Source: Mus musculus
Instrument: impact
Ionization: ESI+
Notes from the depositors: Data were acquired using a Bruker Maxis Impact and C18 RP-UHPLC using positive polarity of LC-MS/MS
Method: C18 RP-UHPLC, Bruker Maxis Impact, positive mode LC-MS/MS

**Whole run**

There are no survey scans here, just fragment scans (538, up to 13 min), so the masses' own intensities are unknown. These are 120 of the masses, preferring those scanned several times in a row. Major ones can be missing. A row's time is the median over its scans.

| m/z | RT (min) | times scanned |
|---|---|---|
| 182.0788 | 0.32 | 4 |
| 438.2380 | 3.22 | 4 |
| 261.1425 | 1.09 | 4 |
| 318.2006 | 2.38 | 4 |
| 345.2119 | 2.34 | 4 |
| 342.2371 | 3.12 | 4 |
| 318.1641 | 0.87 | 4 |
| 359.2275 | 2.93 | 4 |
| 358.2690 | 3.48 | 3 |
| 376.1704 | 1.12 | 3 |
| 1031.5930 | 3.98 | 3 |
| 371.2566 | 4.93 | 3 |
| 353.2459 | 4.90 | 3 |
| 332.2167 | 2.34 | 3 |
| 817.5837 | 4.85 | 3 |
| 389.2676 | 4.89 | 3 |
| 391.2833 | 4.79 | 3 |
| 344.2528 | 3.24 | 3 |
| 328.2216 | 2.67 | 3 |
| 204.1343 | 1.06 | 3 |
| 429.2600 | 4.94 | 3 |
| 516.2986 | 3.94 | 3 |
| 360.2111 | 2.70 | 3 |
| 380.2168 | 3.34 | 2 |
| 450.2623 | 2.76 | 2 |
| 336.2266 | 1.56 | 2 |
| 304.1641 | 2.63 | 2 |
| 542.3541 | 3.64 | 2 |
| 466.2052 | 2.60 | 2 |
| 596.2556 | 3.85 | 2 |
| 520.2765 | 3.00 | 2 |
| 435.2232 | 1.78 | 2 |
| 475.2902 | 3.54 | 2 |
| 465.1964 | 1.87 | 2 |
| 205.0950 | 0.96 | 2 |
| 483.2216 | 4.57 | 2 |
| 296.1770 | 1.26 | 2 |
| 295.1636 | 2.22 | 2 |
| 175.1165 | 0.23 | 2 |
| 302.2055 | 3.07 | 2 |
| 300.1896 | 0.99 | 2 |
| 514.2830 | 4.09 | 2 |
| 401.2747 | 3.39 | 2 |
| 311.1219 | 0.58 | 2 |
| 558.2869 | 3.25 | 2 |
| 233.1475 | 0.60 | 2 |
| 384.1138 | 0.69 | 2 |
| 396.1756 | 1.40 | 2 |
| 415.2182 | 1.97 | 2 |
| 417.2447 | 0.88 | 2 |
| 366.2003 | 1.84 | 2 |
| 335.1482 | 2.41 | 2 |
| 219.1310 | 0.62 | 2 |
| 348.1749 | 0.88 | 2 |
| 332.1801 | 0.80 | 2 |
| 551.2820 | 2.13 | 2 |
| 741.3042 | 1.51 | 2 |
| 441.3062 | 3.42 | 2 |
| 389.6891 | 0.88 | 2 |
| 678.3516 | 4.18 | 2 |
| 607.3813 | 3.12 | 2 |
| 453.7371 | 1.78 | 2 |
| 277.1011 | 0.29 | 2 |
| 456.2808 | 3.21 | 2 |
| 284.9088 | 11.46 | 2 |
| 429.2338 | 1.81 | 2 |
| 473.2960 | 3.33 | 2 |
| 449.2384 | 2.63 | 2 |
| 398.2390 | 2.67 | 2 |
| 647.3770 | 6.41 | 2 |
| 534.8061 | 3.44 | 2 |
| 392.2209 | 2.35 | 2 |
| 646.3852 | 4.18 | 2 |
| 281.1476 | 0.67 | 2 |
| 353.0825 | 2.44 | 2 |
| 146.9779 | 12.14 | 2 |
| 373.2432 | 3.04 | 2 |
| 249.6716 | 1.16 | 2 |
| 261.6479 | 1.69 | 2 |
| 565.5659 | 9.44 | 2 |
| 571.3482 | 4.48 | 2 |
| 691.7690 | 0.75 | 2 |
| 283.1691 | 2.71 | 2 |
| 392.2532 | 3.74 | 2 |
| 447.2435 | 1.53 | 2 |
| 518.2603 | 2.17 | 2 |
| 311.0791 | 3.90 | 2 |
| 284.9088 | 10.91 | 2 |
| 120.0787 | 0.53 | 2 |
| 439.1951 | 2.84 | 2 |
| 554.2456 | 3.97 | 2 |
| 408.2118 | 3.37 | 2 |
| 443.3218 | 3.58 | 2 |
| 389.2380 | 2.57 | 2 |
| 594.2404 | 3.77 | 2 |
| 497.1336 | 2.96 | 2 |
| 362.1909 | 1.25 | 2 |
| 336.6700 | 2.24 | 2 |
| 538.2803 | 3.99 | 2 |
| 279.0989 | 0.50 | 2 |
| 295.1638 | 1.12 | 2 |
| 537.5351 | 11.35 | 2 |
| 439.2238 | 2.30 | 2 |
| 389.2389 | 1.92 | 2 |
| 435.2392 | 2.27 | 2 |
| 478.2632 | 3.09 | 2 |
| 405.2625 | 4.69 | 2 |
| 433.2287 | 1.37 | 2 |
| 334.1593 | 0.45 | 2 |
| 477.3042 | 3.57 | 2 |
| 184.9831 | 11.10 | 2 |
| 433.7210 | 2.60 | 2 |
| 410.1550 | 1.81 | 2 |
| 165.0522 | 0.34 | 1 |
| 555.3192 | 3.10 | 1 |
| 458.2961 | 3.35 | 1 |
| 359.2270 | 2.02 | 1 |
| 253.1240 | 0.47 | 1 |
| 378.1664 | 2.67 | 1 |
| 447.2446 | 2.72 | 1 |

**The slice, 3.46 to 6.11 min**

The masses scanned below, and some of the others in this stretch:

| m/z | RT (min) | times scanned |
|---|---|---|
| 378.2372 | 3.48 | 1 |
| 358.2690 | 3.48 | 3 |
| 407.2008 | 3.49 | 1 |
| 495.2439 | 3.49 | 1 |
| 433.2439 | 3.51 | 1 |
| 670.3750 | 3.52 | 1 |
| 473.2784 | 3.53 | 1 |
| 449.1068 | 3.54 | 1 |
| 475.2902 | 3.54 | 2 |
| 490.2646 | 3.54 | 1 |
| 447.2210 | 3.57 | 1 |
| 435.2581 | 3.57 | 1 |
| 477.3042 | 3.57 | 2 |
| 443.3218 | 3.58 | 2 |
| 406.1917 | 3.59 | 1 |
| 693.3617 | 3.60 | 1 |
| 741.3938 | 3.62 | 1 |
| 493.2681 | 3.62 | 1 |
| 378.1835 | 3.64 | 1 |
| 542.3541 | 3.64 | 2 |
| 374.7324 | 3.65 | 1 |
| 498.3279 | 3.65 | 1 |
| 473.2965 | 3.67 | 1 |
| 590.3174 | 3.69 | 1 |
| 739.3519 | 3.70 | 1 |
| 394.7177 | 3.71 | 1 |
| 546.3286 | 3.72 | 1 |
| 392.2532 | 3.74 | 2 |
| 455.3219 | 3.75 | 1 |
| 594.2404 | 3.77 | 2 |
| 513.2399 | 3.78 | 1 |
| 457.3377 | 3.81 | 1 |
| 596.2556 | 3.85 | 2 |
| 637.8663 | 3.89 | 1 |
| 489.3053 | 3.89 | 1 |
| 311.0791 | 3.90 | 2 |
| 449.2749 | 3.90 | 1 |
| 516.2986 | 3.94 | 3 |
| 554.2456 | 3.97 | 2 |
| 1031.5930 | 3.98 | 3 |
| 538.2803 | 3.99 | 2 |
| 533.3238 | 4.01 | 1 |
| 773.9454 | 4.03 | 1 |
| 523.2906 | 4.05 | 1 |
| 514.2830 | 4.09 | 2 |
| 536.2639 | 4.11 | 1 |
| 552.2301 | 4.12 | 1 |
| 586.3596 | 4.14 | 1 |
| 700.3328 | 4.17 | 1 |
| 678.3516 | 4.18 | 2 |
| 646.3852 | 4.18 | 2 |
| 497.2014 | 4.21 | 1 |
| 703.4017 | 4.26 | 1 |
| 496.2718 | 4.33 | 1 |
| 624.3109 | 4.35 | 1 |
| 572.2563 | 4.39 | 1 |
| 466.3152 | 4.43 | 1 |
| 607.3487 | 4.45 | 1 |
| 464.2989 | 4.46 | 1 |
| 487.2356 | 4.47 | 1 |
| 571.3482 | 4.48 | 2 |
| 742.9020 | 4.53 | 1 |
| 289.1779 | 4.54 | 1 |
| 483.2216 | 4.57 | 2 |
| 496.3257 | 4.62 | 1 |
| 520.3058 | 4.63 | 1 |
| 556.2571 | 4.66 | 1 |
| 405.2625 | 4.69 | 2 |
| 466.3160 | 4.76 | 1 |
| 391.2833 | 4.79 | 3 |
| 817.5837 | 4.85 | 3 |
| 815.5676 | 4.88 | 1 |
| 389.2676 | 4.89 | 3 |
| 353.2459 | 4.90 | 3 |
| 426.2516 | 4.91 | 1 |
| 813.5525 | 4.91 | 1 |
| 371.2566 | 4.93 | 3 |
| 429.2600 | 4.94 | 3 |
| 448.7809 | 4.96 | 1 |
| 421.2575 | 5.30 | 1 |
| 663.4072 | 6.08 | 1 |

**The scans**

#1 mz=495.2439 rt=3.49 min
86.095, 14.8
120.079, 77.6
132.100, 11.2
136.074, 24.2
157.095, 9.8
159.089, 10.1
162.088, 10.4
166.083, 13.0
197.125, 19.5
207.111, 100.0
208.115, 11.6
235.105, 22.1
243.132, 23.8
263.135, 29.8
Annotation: Likely formula C23H34N4O8 ([M+H]+, ion C23H35N4O8+). Likely class: Polypeptides.
Annotated peaks:
  86.095 = C5H12N+
  132.100 = C6H14NO2+
  157.095 = C7H13N2O2+
  159.089 = C10H11N2+
  197.125 = C10H17N2O2+
  207.111 = C11H15N2O2+
  235.105 = C12H15N2O3+
  243.132 = C11H19N2O4+
  263.135 = C14H19N2O3+
Ranked candidates for C23H34N4O8 [M+H]+:
  CC(C)CC(NC(=O)C(CCC(=O)O)NC(=O)C(Cc1ccccc1)NC(=O)C(N)CO)C(=O)O (in silico): 0.07
  CCC(C)C(NC(=O)C(CCC(=O)O)NC(=O)C(Cc1ccccc1)NC(=O)C(N)CO)C(=O)O (in silico): 0.04
  not listed: 0.89

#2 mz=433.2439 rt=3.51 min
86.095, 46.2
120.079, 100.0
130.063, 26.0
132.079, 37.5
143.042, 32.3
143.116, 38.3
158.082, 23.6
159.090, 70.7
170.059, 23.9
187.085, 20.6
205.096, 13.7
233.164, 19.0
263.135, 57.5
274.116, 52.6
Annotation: Ion formula probably C22H33N4O5+.
Annotated peaks:
  86.095 = C5H12N+
  130.063 = C9H8N+
  132.079 = C9H10N+
  143.116 = C7H15N2O+
  159.090 = C10H11N2+
  170.059 = C11H8NO+
  187.085 = C11H11N2O+
  205.096 = C11H13N2O2+
  233.164 = C14H21N2O+
  263.135 = C14H19N2O3+ (C8H14N2O2 lost)
  274.116 = C14H16N3O3+ (C8H17NO2 lost)

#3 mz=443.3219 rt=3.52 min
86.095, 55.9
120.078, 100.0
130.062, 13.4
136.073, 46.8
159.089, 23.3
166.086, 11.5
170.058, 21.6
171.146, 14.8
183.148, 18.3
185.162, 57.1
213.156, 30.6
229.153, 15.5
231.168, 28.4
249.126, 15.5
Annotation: Likely formula C22H42N4O5 ([M+H]+, ion C22H43N4O5+).
Annotated peaks:
  86.095 = C5H12N+
  159.089 = C10H11N2+
  170.058 = C11H8NO+
  171.146 = C9H19N2O+
  183.148 = C10H19N2O+
  185.162 = C10H21N2O+
  229.153 = C11H21N2O3+
  231.168 = C11H23N2O3+

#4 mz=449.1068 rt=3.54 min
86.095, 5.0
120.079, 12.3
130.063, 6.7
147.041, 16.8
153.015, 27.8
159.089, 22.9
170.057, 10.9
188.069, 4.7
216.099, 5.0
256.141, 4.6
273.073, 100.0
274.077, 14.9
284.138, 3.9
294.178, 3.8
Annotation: The ion is C21H21O11+. A better scan would help confirm this.
Annotated peaks:
  147.041 = C9H7O2+
  153.015 = C7H5O4+
  273.073 = C15H13O5+ (C6H8O6 lost)

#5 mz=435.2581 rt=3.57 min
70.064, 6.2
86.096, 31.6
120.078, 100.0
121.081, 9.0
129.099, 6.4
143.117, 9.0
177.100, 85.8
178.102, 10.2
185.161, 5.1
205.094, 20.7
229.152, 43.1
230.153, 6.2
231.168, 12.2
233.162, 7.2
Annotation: Likely formula C22H34N4O5 ([M+H]+, ion C22H35N4O5+). Likely class: Polypeptides.
Annotated peaks:
  70.064 = C4H8N+
  86.096 = C5H12N+
  143.117 = C7H15N2O+
  177.100 = C10H13N2O+
  205.094 = C11H13N2O2+
  229.152 = C11H21N2O3+
  230.153 = C15H20NO+
  231.168 = C11H23N2O3+
  233.162 = C14H21N2O+
Ranked candidates for C22H34N4O5 [M+H]+:
  CC(C)CC(NC(=O)C(Cc1ccccc1)NC(=O)CN)C(=O)NC(C(=O)O)C(C)C (in silico): 0.18
  not listed: 0.82

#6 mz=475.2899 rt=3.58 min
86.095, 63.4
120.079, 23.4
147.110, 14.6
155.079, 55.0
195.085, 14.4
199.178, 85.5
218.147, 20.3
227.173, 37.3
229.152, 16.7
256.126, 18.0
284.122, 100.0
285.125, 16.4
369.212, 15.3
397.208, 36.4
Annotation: Likely formula C25H38N4O5 ([M+H]+, ion C25H39N4O5+). A better scan would help confirm this.
Annotated peaks:
  86.095 = C5H12N+
  147.110 = C6H15N2O2+
  155.079 = C7H11N2O2+
  195.085 = C8H11N4O2+
  199.178 = C11H23N2O+
  218.147 = C9H20N3O3+
  227.173 = C12H23N2O2+
  229.152 = C11H21N2O3+
  256.126 = C11H18N3O4+
  284.122 = C12H18N3O5+ (C13H21N lost)
  397.208 = C23H29N2O4+

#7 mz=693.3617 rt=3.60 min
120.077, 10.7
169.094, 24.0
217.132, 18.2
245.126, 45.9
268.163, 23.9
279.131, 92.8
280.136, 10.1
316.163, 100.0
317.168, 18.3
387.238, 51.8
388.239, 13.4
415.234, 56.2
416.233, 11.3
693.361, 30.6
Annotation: Likely formula C36H48N6O8 ([M+H]+, ion C36H49N6O8+).
Annotated peaks:
  217.132 = C13H17N2O+
  245.126 = C14H17N2O2+
  268.163 = C13H22N3O3+
  316.163 = C17H22N3O3+
  415.234 = C27H31N2O2+
  416.233 = C19H34N3O7+
  693.361 = C36H49N6O8+ (precursor)
Ranked candidates for C36H48N6O8 [M+H]+:
  CC(NC(=O)C1CCCN1C(=O)C(N)Cc1ccccc1)C(=O)NC(C(=O)N1CCCC1C(=O)NC(Cc1ccc(O)cc1)C(=O)O)C(C)C (in silico): 0.19
  not listed: 0.81

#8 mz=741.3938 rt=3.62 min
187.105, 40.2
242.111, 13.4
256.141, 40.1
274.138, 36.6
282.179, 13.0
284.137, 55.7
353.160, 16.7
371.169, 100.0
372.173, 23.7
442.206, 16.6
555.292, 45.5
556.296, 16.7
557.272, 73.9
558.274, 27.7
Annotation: Likely formula C36H52N8O9 ([M+H]+, ion C36H53N8O9+). Likely class: Polypeptides.
Annotated peaks:
  187.105 = C8H15N2O3+
  256.141 = C15H18N3O+
  282.179 = C14H24N3O3+
  284.137 = C16H18N3O2+

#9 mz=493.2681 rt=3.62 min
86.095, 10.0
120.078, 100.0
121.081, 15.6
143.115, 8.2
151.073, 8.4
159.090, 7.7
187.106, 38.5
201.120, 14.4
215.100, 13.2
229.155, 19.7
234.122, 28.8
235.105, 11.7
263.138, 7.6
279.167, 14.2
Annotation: Likely formula C24H36N4O7 ([M+H]+, ion C24H37N4O7+). Likely class: Polypeptides.
Annotated peaks:
  86.095 = C5H12N+
  143.115 = C7H15N2O+
  151.073 = C9H11O2+
  159.090 = C10H11N2+
  187.106 = C8H15N2O3+
  201.120 = C9H17N2O3+
  215.100 = C9H15N2O4+
  229.155 = C16H21O+
  234.122 = C12H16N3O2+
  235.105 = C12H15N2O3+
  263.138 = C14H19N2O3+
  279.167 = C15H23N2O3+
Ranked candidates for C24H36N4O7 [M+H]+:
  CC(C)CC(NC(=O)C(Cc1ccccc1)NC(=O)C(NC(=O)C(N)CC(=O)O)C(C)C)C(=O)O (in silico): 0.07
  CCC(C)C(NC(=O)C(Cc1ccccc1)NC(=O)C(NC(=O)C(N)CC(=O)O)C(C)C)C(=O)O (in silico): 0.03
  not listed: 0.90

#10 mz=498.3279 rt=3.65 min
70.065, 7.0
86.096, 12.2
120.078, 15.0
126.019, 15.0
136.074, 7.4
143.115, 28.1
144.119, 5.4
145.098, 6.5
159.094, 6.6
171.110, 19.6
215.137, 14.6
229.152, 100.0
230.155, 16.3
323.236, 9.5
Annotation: Likely formula C24H43N5O6 ([M+H]+, ion C24H44N5O6+).
Annotated peaks:
  70.065 = C4H8N+
  86.096 = C5H12N+
  143.115 = C7H15N2O+
  171.110 = C8H15N2O2+
  215.137 = C10H19N2O3+
  229.152 = C11H21N2O3+

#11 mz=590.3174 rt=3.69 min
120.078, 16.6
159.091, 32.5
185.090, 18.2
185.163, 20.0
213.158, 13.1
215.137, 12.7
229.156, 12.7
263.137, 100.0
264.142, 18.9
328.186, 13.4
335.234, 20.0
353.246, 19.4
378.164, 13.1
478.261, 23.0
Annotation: Not annotated.

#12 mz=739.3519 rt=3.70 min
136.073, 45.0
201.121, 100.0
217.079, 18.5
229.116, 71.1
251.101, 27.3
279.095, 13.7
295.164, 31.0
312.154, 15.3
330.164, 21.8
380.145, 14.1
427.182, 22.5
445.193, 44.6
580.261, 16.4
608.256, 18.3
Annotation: Likely formula C33H50N6O13 ([M+H]+, ion C33H51N6O13+). Likely class: Polypeptides.
Annotated peaks:
  201.121 = C9H17N2O3+
  427.182 = C23H27N2O6+
  445.193 = C23H29N2O7+
  608.256 = C32H38N3O9+

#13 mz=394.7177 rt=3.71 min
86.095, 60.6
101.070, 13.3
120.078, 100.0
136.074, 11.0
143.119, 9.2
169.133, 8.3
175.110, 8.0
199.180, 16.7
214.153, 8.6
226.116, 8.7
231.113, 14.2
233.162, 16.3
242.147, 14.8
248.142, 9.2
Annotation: Low-mass fragments fit 101.070 C4H9N2O+, 86.095 C5H12N+.

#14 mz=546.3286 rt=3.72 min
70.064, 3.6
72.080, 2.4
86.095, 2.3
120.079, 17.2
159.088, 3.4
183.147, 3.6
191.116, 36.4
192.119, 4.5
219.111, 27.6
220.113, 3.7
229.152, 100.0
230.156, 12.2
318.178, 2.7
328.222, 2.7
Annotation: The ion is C28H44N5O6+. Likely class: Polypeptides.
Annotated peaks:
  191.116 = C11H15N2O+
  219.111 = C12H15N2O2+
  229.152 = C11H21N2O3+

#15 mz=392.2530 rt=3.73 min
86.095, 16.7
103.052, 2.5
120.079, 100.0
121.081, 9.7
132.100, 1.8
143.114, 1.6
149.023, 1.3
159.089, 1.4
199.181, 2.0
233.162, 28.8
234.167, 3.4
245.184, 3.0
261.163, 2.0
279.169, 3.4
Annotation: [M+H]+ of C21H33N3O4; a weak lead is Phe-Leu-Ile, CCC(C)C(NC(=O)C(CC(C)C)NC(=O)C(N)Cc1ccccc1)C(=O)O or something close to it. Likely class: Polypeptides.
Annotated peaks:
  86.095 = C5H12N+
  233.162 = C14H21N2O+ (C7H13NO3 lost)

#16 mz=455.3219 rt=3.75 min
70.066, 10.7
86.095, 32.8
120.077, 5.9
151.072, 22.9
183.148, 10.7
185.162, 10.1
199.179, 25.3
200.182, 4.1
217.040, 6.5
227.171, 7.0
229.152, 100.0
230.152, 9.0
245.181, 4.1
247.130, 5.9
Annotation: The ion is C23H43N4O5+. Likely class: Polypeptides.
Annotated peaks:
  86.095 = C5H12N+
  183.148 = C10H19N2O+
  185.162 = C10H21N2O+
  199.179 = C11H23N2O+
  229.152 = C11H21N2O3+
  230.152 = C15H20NO+
  245.181 = C12H25N2O3+
  247.130 = C15H19O3+

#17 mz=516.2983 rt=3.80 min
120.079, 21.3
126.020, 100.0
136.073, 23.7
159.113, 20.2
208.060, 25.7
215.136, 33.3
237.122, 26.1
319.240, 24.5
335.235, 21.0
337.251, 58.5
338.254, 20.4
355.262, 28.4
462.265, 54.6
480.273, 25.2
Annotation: Level 3: C26H45NO7S | [M+H]+ | taurohyocholic acid or isomer | CC(CCC(=O)NCCS(=O)(=O)O)C1CCC2C3C(O)C(O)C4CC(O)CCC4(C)C3CCC12C. Compound class: Lipids and lipid-like molecules > Steroids and steroid derivatives.
Annotated peaks:
  126.020 = C2H8NO3S+
  208.060 = C7H14NO4S+
  462.265 = C26H40NO4S+ (3 H2O lost)
  480.273 = C26H42NO5S+ (2 H2O lost)

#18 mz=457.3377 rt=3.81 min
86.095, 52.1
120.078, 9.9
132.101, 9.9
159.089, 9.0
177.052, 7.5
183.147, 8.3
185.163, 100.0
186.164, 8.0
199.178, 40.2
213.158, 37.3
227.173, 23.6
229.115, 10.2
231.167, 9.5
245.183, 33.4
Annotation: Likely formula C23H44N4O5 ([M+H]+, ion C23H45N4O5+).
Annotated peaks:
  86.095 = C5H12N+
  132.101 = C6H14NO2+
  159.089 = C10H11N2+
  177.052 = C10H9O3+
  183.147 = C10H19N2O+
  185.163 = C10H21N2O+
  199.178 = C11H23N2O+
  213.158 = C11H21N2O2+
  227.173 = C12H23N2O2+
  229.115 = C10H17N2O4+
  231.167 = C11H23N2O3+
  245.183 = C12H25N2O3+

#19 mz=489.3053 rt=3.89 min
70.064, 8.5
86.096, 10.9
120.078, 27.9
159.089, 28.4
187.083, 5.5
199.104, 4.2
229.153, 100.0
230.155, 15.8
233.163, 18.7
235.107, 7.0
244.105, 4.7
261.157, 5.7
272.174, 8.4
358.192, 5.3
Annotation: Likely formula C26H40N4O5 ([M+H]+, ion C26H41N4O5+).
Annotated peaks:
  70.064 = C4H8N+
  86.096 = C5H12N+
  159.089 = C10H11N2+
  187.083 = C11H11N2O+
  199.104 = C9H15N2O3+
  229.153 = C11H21N2O3+
  233.163 = C14H21N2O+
  244.105 = C13H14N3O2+
  261.157 = C15H21N2O2+
  272.174 = C16H22N3O+
Ranked candidates for C26H40N4O5 [M+H]+:
  CCC(C)C(NC(=O)C1CCCN1C(=O)C(NC(=O)C(N)Cc1ccccc1)C(C)CC)C(=O)O (in silico): 0.07
  CCC(C)C(NC(=O)C1CCCN1C(=O)C(CC(C)C)NC(=O)C(N)Cc1ccccc1)C(=O)O (in silico): 0.05
  CCC(C)C(NC(=O)C(N)Cc1ccccc1)C(=O)N1CCCC1C(=O)NC(CC(C)C)C(=O)O (in silico): 0.04
  not listed: 0.84

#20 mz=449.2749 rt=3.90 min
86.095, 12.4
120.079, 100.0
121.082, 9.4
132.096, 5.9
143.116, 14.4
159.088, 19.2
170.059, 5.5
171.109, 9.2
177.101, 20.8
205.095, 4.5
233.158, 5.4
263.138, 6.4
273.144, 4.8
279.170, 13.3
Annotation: Likely formula C23H36N4O5 ([M+H]+, ion C23H37N4O5+). Likely class: Polypeptides.
Annotated peaks:
  86.095 = C5H12N+
  143.116 = C7H15N2O+
  170.059 = C11H8NO+
  177.101 = C10H13N2O+
  205.095 = C11H13N2O2+
  233.158 = C9H21N4O3+
  263.138 = C14H19N2O3+ (C9H18N2O2 lost)
  279.170 = C20H23O+

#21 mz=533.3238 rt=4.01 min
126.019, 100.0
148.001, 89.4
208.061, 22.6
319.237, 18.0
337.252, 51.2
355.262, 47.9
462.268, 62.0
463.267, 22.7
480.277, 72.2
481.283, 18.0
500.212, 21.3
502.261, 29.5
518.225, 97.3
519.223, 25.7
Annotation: This mass peaks at the same time as that of scan 17, and the two masses fit one molecule, C26H45NO7S, as [M+H]+ there and [M+NH4]+ here. [M+NH4]+ of C26H45NO7S; probably taurohyocholic acid, CC(CCC(=O)NCCS(=O)(=O)O)C1CCC2C3C(O)C(O)C4CC(O)CCC4(C)C3CCC12C or a near isomer. Likely class: Steroids and steroid derivatives.
Annotated peaks:
  126.019 = C2H8NO3S+
  208.061 = C7H14NO4S+
  463.267 = C23H43O7S+ (C3H6N2 lost)
Ranked candidates for C26H45NO7S [M+NH4]+:
  taurohyocholic acid, CC(CCC(=O)NCCS(=O)(=O)O)C1CCC2C3C(O)C(O)C4CC(O)CCC4(C)C3CCC12C: 0.18
  CC(CCC(=O)NCCS(=O)(=O)O)C1CCC2C3(O)CCC4CC(O)CCC4(C)C3CC(O)C12C: 0.06
  not listed: 0.76

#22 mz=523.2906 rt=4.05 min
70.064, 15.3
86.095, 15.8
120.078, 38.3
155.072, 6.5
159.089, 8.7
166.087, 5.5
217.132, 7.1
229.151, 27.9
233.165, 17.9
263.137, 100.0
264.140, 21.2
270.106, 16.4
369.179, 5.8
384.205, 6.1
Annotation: Likely formula C29H38N4O5 ([M+H]+, ion C29H39N4O5+).
Annotated peaks:
  70.064 = C4H8N+
  86.095 = C5H12N+
  159.089 = C10H11N2+
  217.132 = C13H17N2O+
  229.151 = C11H21N2O3+
  263.137 = C14H19N2O3+
  270.106 = C11H16N3O5+
Ranked candidates for C29H38N4O5 [M+H]+:
  CCC(C)C(NC(=O)C(N)Cc1ccccc1)C(=O)N1CCCC1C(=O)NC(Cc1ccccc1)C(=O)O (in silico): 0.10
  CC(C)CC(NC(=O)C(N)Cc1ccccc1)C(=O)N1CCCC1C(=O)NC(Cc1ccccc1)C(=O)O (in silico): 0.09
  not listed: 0.81

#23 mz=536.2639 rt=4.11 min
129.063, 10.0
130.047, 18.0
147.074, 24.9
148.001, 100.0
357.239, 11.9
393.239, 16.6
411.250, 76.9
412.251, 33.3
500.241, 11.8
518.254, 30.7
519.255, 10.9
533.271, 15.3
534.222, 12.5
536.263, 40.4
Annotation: Likely formula C26H43NO7S ([M+Na]+, ion C26H43NNaO7S+). Likely class: Steroids and steroid derivatives.
Ranked candidates for C26H43NO7S [M+Na]+:
  CC(CCC(=O)NCCS(=O)(=O)O)C1CCC2C3C(OO)C=C4CC(O)CCC4(C)C3CCC12C (in silico): 0.07
  CC(CCC(=O)NCCS(=O)(=O)O)C1C=CC2C3C(O)C(O)C4CC(O)CCC4(C)C3CCC12C (in silico): 0.04
  CC(CCC(=O)NCCS(=O)(=O)O)C1CCC2C3C(O)C=C4CC(O)CCC4(C)C3CC(O)C12C (in silico): 0.04
  not listed: 0.85

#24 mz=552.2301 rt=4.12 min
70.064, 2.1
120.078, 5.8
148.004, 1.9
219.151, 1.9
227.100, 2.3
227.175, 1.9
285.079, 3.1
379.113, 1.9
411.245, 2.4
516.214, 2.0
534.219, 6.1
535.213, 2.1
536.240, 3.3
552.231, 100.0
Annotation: Ion C27H31FN7O5+; neutral C27H30FN7O5, RDBE 16; structure open.
Annotated peaks:
  70.064 = C4H8N+
  148.004 = C4H3FNO4+
  219.151 = C15H20F+
  227.175 = C17H23+
  285.079 = C19H10FN2+
  516.214 = C27H27FN7O3+ (2 H2O lost)
  534.219 = C27H29FN7O4+ (H2O lost)
  552.231 = C27H31FN7O5+ (precursor)

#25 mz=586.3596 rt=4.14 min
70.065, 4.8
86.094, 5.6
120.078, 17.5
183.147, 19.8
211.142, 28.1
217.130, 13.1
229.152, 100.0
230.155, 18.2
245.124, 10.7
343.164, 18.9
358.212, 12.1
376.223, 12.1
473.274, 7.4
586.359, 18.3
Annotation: Likely formula C31H47N5O6 ([M+H]+, ion C31H48N5O6+). Likely class: Polypeptides.
Annotated peaks:
  70.065 = C4H8N+
  183.147 = C10H19N2O+
  211.142 = C11H19N2O2+
  217.130 = C13H17N2O+
  229.152 = C11H21N2O3+
  343.164 = C19H23N2O4+
  358.212 = C20H28N3O3+
  376.223 = C25H30NO2+
  586.359 = C31H48N5O6+ (precursor)

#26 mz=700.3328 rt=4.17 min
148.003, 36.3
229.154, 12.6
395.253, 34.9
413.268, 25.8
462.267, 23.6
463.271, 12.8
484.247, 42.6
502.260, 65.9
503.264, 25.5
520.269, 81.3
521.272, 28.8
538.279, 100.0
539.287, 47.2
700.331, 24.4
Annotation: [M+Na]+ of C32H55NO12S; a weak lead is CC(CCC(=O)NCCS(=O)(=O)O)C1CCC2C3C(O)CC4CC(OC5OC(CO)C(O)C(O)C5O)CCC4(C)C3CC(O)C12C or something close to it.
Annotated peaks:
  148.003 = C2H7NNaO3S+
  229.154 = C14H22NaO+
  462.267 = C22H40NO9+
  700.331 = C32H55NNaO12S+ (precursor)

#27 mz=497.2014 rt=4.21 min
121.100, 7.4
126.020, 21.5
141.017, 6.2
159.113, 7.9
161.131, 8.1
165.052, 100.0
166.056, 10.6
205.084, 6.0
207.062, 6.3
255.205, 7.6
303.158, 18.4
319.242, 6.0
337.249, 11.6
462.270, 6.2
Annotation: Ion formula probably C24H33O11+.
Annotated peaks:
  121.100 = C9H13+
  141.017 = C6H5O4+
  161.131 = C12H17+
  165.052 = C9H9O3+
  205.084 = C12H13O3+
  207.062 = C11H11O4+
  303.158 = C18H23O4+ (C6H10O7 lost)

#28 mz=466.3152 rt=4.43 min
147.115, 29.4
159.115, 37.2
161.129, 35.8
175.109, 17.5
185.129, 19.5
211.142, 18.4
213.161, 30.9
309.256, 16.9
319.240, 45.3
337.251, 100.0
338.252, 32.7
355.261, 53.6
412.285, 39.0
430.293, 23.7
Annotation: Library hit: glycohyocholic acid; C26H43NO6; [M+H]+; CC(CCC(=O)NCC(=O)O)C1CCC2C3C(O)C(O)C4CC(O)CCC4(C)C3CCC12C. (Lipids and lipid-like molecules / Steroids and steroid derivatives).
Annotated peaks:
  147.115 = C11H15+
  159.115 = C12H15+
  175.109 = C12H15O+
  185.129 = C14H17+
  213.161 = C16H21+
  309.256 = C23H33+
  319.240 = C24H31+
  337.251 = C24H33O+
  355.261 = C24H35O2+
  430.293 = C26H40NO4+ (2 H2O lost)

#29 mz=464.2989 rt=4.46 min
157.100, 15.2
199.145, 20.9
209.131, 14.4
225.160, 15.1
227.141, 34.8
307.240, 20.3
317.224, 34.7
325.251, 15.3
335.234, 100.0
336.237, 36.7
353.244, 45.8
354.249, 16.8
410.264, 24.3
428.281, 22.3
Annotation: Likely formula C26H41NO6 ([M+H]+, ion C26H42NO6+). Likely class: Steroids and steroid derivatives.
Annotated peaks:
  157.100 = C12H13+
  199.145 = C15H19+
  209.131 = C16H17+
  225.160 = C17H21+
  227.141 = C16H19O+
  307.240 = C23H31+
  317.224 = C24H29+
  325.251 = C23H33O+ (C3H9NO5 lost)
  335.234 = C24H31O+
  353.244 = C24H33O2+
  410.264 = C26H36NO3+ (3 H2O lost)
Ranked candidates for C26H41NO6 [M+H]+:
  7-oxo-glycodeoxycholate, CC(CCC(=O)NCC(=O)O)C1CCC2C3C(=O)CC4CC(O)CCC4(C)C3CC(O)C12C: 0.49
  not listed: 0.51

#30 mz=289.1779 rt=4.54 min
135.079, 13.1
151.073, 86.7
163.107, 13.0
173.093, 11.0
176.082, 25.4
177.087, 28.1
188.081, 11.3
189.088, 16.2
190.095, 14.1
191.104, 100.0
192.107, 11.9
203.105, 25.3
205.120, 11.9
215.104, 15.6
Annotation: The ion is C18H25O3+.
Annotated peaks:
  135.079 = C9H11O+ (C9H14O2 lost)
  151.073 = C9H11O2+ (C9H14O lost)
  173.093 = C12H13O+ (C6H12O2 lost)
  189.088 = C12H13O2+ (C6H12O lost)
  191.104 = C12H15O2+ (C6H10O lost)
  203.105 = C13H15O2+ (C5H10O lost)
  205.120 = C13H17O2+ (C5H8O lost)
  215.104 = C14H15O2+ (C4H10O lost)

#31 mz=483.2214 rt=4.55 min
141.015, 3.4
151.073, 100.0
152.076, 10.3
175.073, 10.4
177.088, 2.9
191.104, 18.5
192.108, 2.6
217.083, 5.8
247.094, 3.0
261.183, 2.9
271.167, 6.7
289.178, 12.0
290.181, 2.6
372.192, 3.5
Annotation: Likely formula C24H34O10 ([M+H]+, ion C24H35O10+).
Annotated peaks:
  151.073 = C9H11O2+
  175.073 = C11H11O2+
  191.104 = C12H15O2+
  217.083 = C13H13O3+
  271.167 = C18H23O2+
  289.178 = C18H25O3+ (C6H10O7 lost)

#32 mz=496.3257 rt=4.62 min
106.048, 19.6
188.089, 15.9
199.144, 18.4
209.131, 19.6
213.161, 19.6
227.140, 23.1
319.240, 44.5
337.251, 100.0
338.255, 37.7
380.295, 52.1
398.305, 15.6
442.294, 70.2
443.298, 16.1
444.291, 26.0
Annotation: [M+H]+ of C27H45NO7: Ser-CA, CC(CCC(=O)NC(CO)C(=O)O)C1CCC2C3C(O)CC4CC(O)CCC4(C)C3CC(O)C12C, or an isomer much like it. Likely class: Steroids and steroid derivatives.
Annotated peaks:
  106.048 = C3H8NO3+
  188.089 = C8H14NO4+
  209.131 = C16H17+
  213.161 = C16H21+
  227.140 = C16H19O+
  319.240 = C24H31+
  337.251 = C24H33O+
  380.295 = C19H42NO6+ (C8H4O lost)
  444.291 = C23H42NO7+ (C4H4 lost)
Ranked candidates for C27H45NO7 [M+H]+:
  Ser-CA, CC(CCC(=O)NC(CO)C(=O)O)C1CCC2C3C(O)CC4CC(O)CCC4(C)C3CC(O)C12C: 0.36
  not listed: 0.64

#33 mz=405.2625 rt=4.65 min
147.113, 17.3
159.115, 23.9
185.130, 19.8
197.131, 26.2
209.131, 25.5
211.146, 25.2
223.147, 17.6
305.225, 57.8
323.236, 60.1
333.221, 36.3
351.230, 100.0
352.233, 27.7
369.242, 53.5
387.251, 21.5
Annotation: [M+H]+ of 3a-7,12-diketo-cholanic-acid (C24H36O5); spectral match. C12CC(=O)C3(C)C(C(C)CCC(=O)O)CCC3C1C(=O)CC1CC(O)CCC12C. Belongs to Steroids and steroid derivatives.
Annotated peaks:
  159.115 = C12H15+
  185.130 = C14H17+
  197.131 = C15H17+
  209.131 = C16H17+
  211.146 = C16H19+ (C8H18O5 lost)
  305.225 = C23H29+
  323.236 = C23H31O+
  351.230 = C24H31O2+ (3 H2O lost)
  387.251 = C24H35O4+ (H2O lost)

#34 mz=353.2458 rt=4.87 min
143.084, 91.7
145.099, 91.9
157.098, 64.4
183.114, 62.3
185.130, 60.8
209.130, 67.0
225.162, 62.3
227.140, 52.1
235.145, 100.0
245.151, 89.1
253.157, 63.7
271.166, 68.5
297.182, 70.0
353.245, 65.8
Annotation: The ion is C24H33O2+. Likely class: Steroids and steroid derivatives. May be an in-source fragment.
Annotated peaks:
  143.084 = C11H11+
  145.099 = C11H13+
  157.098 = C12H13+ (C12H20O2 lost)
  183.114 = C14H15+ (C10H18O2 lost)
  185.130 = C14H17+ (C10H16O2 lost)
  209.130 = C16H17+ (C8H16O2 lost)
  225.162 = C17H21+ (C7H12O2 lost)
  227.140 = C16H19O+ (C8H14O lost)
  235.145 = C18H19+ (C6H14O2 lost)
  245.151 = C16H21O2+ (C8H12 lost)
  253.157 = C18H21O+ (C6H12O lost)
  271.166 = C18H23O2+ (C6H10 lost)
  297.182 = C20H25O2+ (C4H8 lost)
  353.245 = C24H33O2+ (precursor)

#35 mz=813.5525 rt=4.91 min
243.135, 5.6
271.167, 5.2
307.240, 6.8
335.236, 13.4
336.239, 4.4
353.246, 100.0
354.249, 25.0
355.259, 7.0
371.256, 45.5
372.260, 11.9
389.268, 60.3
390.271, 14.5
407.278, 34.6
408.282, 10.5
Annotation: The ion is C48H77O10+. Likely class: Steroids and steroid derivatives.
Annotated peaks:
  243.135 = C16H19O2+
  271.167 = C18H23O2+
  307.240 = C23H31+
  335.236 = C24H31O+
  353.246 = C24H33O2+
  355.259 = C24H35O2+
  371.256 = C24H35O3+
  389.268 = C24H37O4+
  407.278 = C24H39O5+

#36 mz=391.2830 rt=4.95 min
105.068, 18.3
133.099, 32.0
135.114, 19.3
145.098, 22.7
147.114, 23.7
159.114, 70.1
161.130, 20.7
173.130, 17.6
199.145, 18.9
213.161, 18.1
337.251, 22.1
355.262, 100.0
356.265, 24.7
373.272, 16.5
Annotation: The ion is C24H39O4+. Likely class: Steroids and steroid derivatives.
Annotated peaks:
  105.068 = C8H9+
  133.099 = C10H13+
  135.114 = C10H15+
  145.098 = C11H13+
  147.114 = C11H15+
  159.114 = C12H15+
  161.130 = C12H17+
  173.130 = C13H17+
  199.145 = C15H19+ (C9H20O4 lost)
  213.161 = C16H21+ (C8H18O4 lost)
  337.251 = C24H33O+ (3 H2O lost)
  355.262 = C24H35O2+ (2 H2O lost)
  373.272 = C24H37O3+ (H2O lost)

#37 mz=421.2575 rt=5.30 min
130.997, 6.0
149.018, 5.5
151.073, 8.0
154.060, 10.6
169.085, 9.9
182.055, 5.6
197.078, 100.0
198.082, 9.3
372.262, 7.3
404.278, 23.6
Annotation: Ion formula probably C24H37O6+.
Annotated peaks:
  130.997 = C4H3O5+
  151.073 = C9H11O2+
  169.085 = C9H13O3+
  197.078 = C10H13O4+

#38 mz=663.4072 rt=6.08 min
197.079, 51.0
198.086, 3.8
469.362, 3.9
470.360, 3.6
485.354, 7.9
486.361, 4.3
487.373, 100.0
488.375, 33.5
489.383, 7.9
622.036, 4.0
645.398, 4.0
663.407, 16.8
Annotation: Mass differences fit C6H8O6 to 487.373. Ranked ion formulas (unconfirmed): C29H65N2O10P2+ 0.11.

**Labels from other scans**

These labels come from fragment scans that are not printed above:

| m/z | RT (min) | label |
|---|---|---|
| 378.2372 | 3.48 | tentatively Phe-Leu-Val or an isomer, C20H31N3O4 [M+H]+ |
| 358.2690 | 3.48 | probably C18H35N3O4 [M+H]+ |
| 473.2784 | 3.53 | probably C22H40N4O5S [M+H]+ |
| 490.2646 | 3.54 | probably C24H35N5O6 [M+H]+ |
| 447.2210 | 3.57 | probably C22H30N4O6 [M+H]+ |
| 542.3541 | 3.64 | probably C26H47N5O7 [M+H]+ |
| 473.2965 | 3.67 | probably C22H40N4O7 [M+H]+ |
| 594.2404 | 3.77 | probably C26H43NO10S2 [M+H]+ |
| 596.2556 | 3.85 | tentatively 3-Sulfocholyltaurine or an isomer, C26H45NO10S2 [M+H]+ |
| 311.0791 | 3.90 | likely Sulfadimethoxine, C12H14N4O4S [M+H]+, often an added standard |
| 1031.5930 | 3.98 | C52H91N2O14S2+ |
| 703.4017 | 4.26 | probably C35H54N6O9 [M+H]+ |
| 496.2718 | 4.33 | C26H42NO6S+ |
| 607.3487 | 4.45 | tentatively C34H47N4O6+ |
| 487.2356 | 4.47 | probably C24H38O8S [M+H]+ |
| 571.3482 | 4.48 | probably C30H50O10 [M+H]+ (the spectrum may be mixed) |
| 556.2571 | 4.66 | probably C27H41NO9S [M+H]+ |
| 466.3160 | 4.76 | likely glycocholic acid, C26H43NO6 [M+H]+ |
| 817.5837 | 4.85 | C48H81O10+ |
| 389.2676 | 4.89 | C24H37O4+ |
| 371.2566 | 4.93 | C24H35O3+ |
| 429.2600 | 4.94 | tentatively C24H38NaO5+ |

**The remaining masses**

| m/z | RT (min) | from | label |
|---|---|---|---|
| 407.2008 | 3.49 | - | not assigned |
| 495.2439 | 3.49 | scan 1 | probably C23H34N4O8 [M+H]+ |
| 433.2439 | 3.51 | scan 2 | tentatively C22H33N4O5+ |
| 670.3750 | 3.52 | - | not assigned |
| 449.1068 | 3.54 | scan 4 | probably C21H21O11+ |
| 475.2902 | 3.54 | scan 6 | probably C25H38N4O5 [M+H]+ |
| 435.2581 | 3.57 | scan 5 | probably C22H34N4O5 [M+H]+ |
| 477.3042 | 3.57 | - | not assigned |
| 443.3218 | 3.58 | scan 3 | probably C22H42N4O5 [M+H]+ |
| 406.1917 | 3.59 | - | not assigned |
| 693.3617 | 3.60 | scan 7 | probably C36H48N6O8 [M+H]+ |
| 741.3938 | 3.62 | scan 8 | probably C36H52N8O9 [M+H]+ |
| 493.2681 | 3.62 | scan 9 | probably C24H36N4O7 [M+H]+ |
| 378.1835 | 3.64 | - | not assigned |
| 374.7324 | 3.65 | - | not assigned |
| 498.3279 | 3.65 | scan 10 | probably C24H43N5O6 [M+H]+ |
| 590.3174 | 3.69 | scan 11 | not assigned |
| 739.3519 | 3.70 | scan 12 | probably C33H50N6O13 [M+H]+ |
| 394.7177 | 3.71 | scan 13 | not assigned |
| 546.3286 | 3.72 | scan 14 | C28H44N5O6+ |
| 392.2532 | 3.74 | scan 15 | tentatively Phe-Leu-Ile or an isomer, C21H33N3O4 [M+H]+ |
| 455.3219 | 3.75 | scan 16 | C23H43N4O5+ |
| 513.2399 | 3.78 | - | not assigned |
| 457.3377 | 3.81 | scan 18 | probably C23H44N4O5 [M+H]+ |
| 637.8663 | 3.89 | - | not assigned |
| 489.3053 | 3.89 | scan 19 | probably C26H40N4O5 [M+H]+ |
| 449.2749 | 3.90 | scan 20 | probably C23H36N4O5 [M+H]+ |
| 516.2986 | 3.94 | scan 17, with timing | probably [M+H]+ of the molecule that gives 533.3238 (likely taurohyocholic acid or an isomer) |
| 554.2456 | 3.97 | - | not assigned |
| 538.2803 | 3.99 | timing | probably [M+Na]+ of the molecule that gives 533.3238 (likely taurohyocholic acid or an isomer) |
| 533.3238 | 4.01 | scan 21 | likely taurohyocholic acid or an isomer, C26H45NO7S [M+NH4]+ |
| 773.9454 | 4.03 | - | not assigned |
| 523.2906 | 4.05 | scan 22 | probably C29H38N4O5 [M+H]+ |
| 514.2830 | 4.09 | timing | probably [M+H]+ of the molecule that gives 536.2639 (C26H43NO7S) |
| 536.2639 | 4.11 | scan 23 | probably C26H43NO7S [M+Na]+ |
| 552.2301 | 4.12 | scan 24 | C27H31FN7O5+ |
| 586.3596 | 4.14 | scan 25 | probably C31H47N5O6 [M+H]+ |
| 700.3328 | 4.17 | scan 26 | tentatively CC(CCC(=O)NCCS(=O)(=O)O)C1CCC2C3C(O)CC4CC(OC5OC(CO)C(O)C(O)C5O)CCC4(C)C3CC(O)C12C or an isomer, C32H55NO12S [M+Na]+ |
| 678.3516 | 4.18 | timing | probably [M+H]+ of the molecule that gives 700.3328 (C32H55NO12S) |
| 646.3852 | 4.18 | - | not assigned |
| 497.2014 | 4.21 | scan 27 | tentatively C24H33O11+ |
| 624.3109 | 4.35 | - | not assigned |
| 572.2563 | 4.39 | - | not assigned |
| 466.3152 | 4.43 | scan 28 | putatively glycohyocholic acid, C26H43NO6 [M+H]+ |
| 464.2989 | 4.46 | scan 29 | probably C26H41NO6 [M+H]+ |
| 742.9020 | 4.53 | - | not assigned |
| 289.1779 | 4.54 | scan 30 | C18H25O3+ |
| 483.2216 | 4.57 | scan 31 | probably C24H34O10 [M+H]+ |
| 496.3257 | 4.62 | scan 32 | Ser-CA or an isomer, C27H45NO7 [M+H]+ |
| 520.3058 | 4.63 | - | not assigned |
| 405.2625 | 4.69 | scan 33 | putatively 3a-7,12-diketo-cholanic-acid, C24H36O5 [M+H]+ |
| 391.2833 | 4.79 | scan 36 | C24H39O4+ |
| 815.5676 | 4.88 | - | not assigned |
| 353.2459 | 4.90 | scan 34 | C24H33O2+ |
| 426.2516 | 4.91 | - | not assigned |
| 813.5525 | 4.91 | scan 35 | C48H77O10+ |
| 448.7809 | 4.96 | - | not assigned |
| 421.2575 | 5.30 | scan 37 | tentatively C24H37O6+ |
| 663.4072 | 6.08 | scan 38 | not assigned |

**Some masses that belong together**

- At 4.01 min, 3 masses probably come from one molecule, likely taurohyocholic acid or an isomer (C26H45NO7S): 533.3238 [M+NH4]+, 516.2986 [M+H]+ and 538.2803 [M+Na]+.
- At 4.11 min, 2 masses probably come from one molecule, C26H43NO7S: 536.2639 [M+Na]+ and 514.2830 [M+H]+.
- At 4.17 min, 2 masses probably come from one molecule, tentatively CC(CCC(=O)NCCS(=O)(=O)O)C1CCC2C3C(O)CC4CC(OC5OC(CO)C(O)C(O)C5O)CCC4(C)C3CC(O)C12C or an isomer (C32H55NO12S): 700.3328 [M+Na]+ and 678.3516 [M+H]+.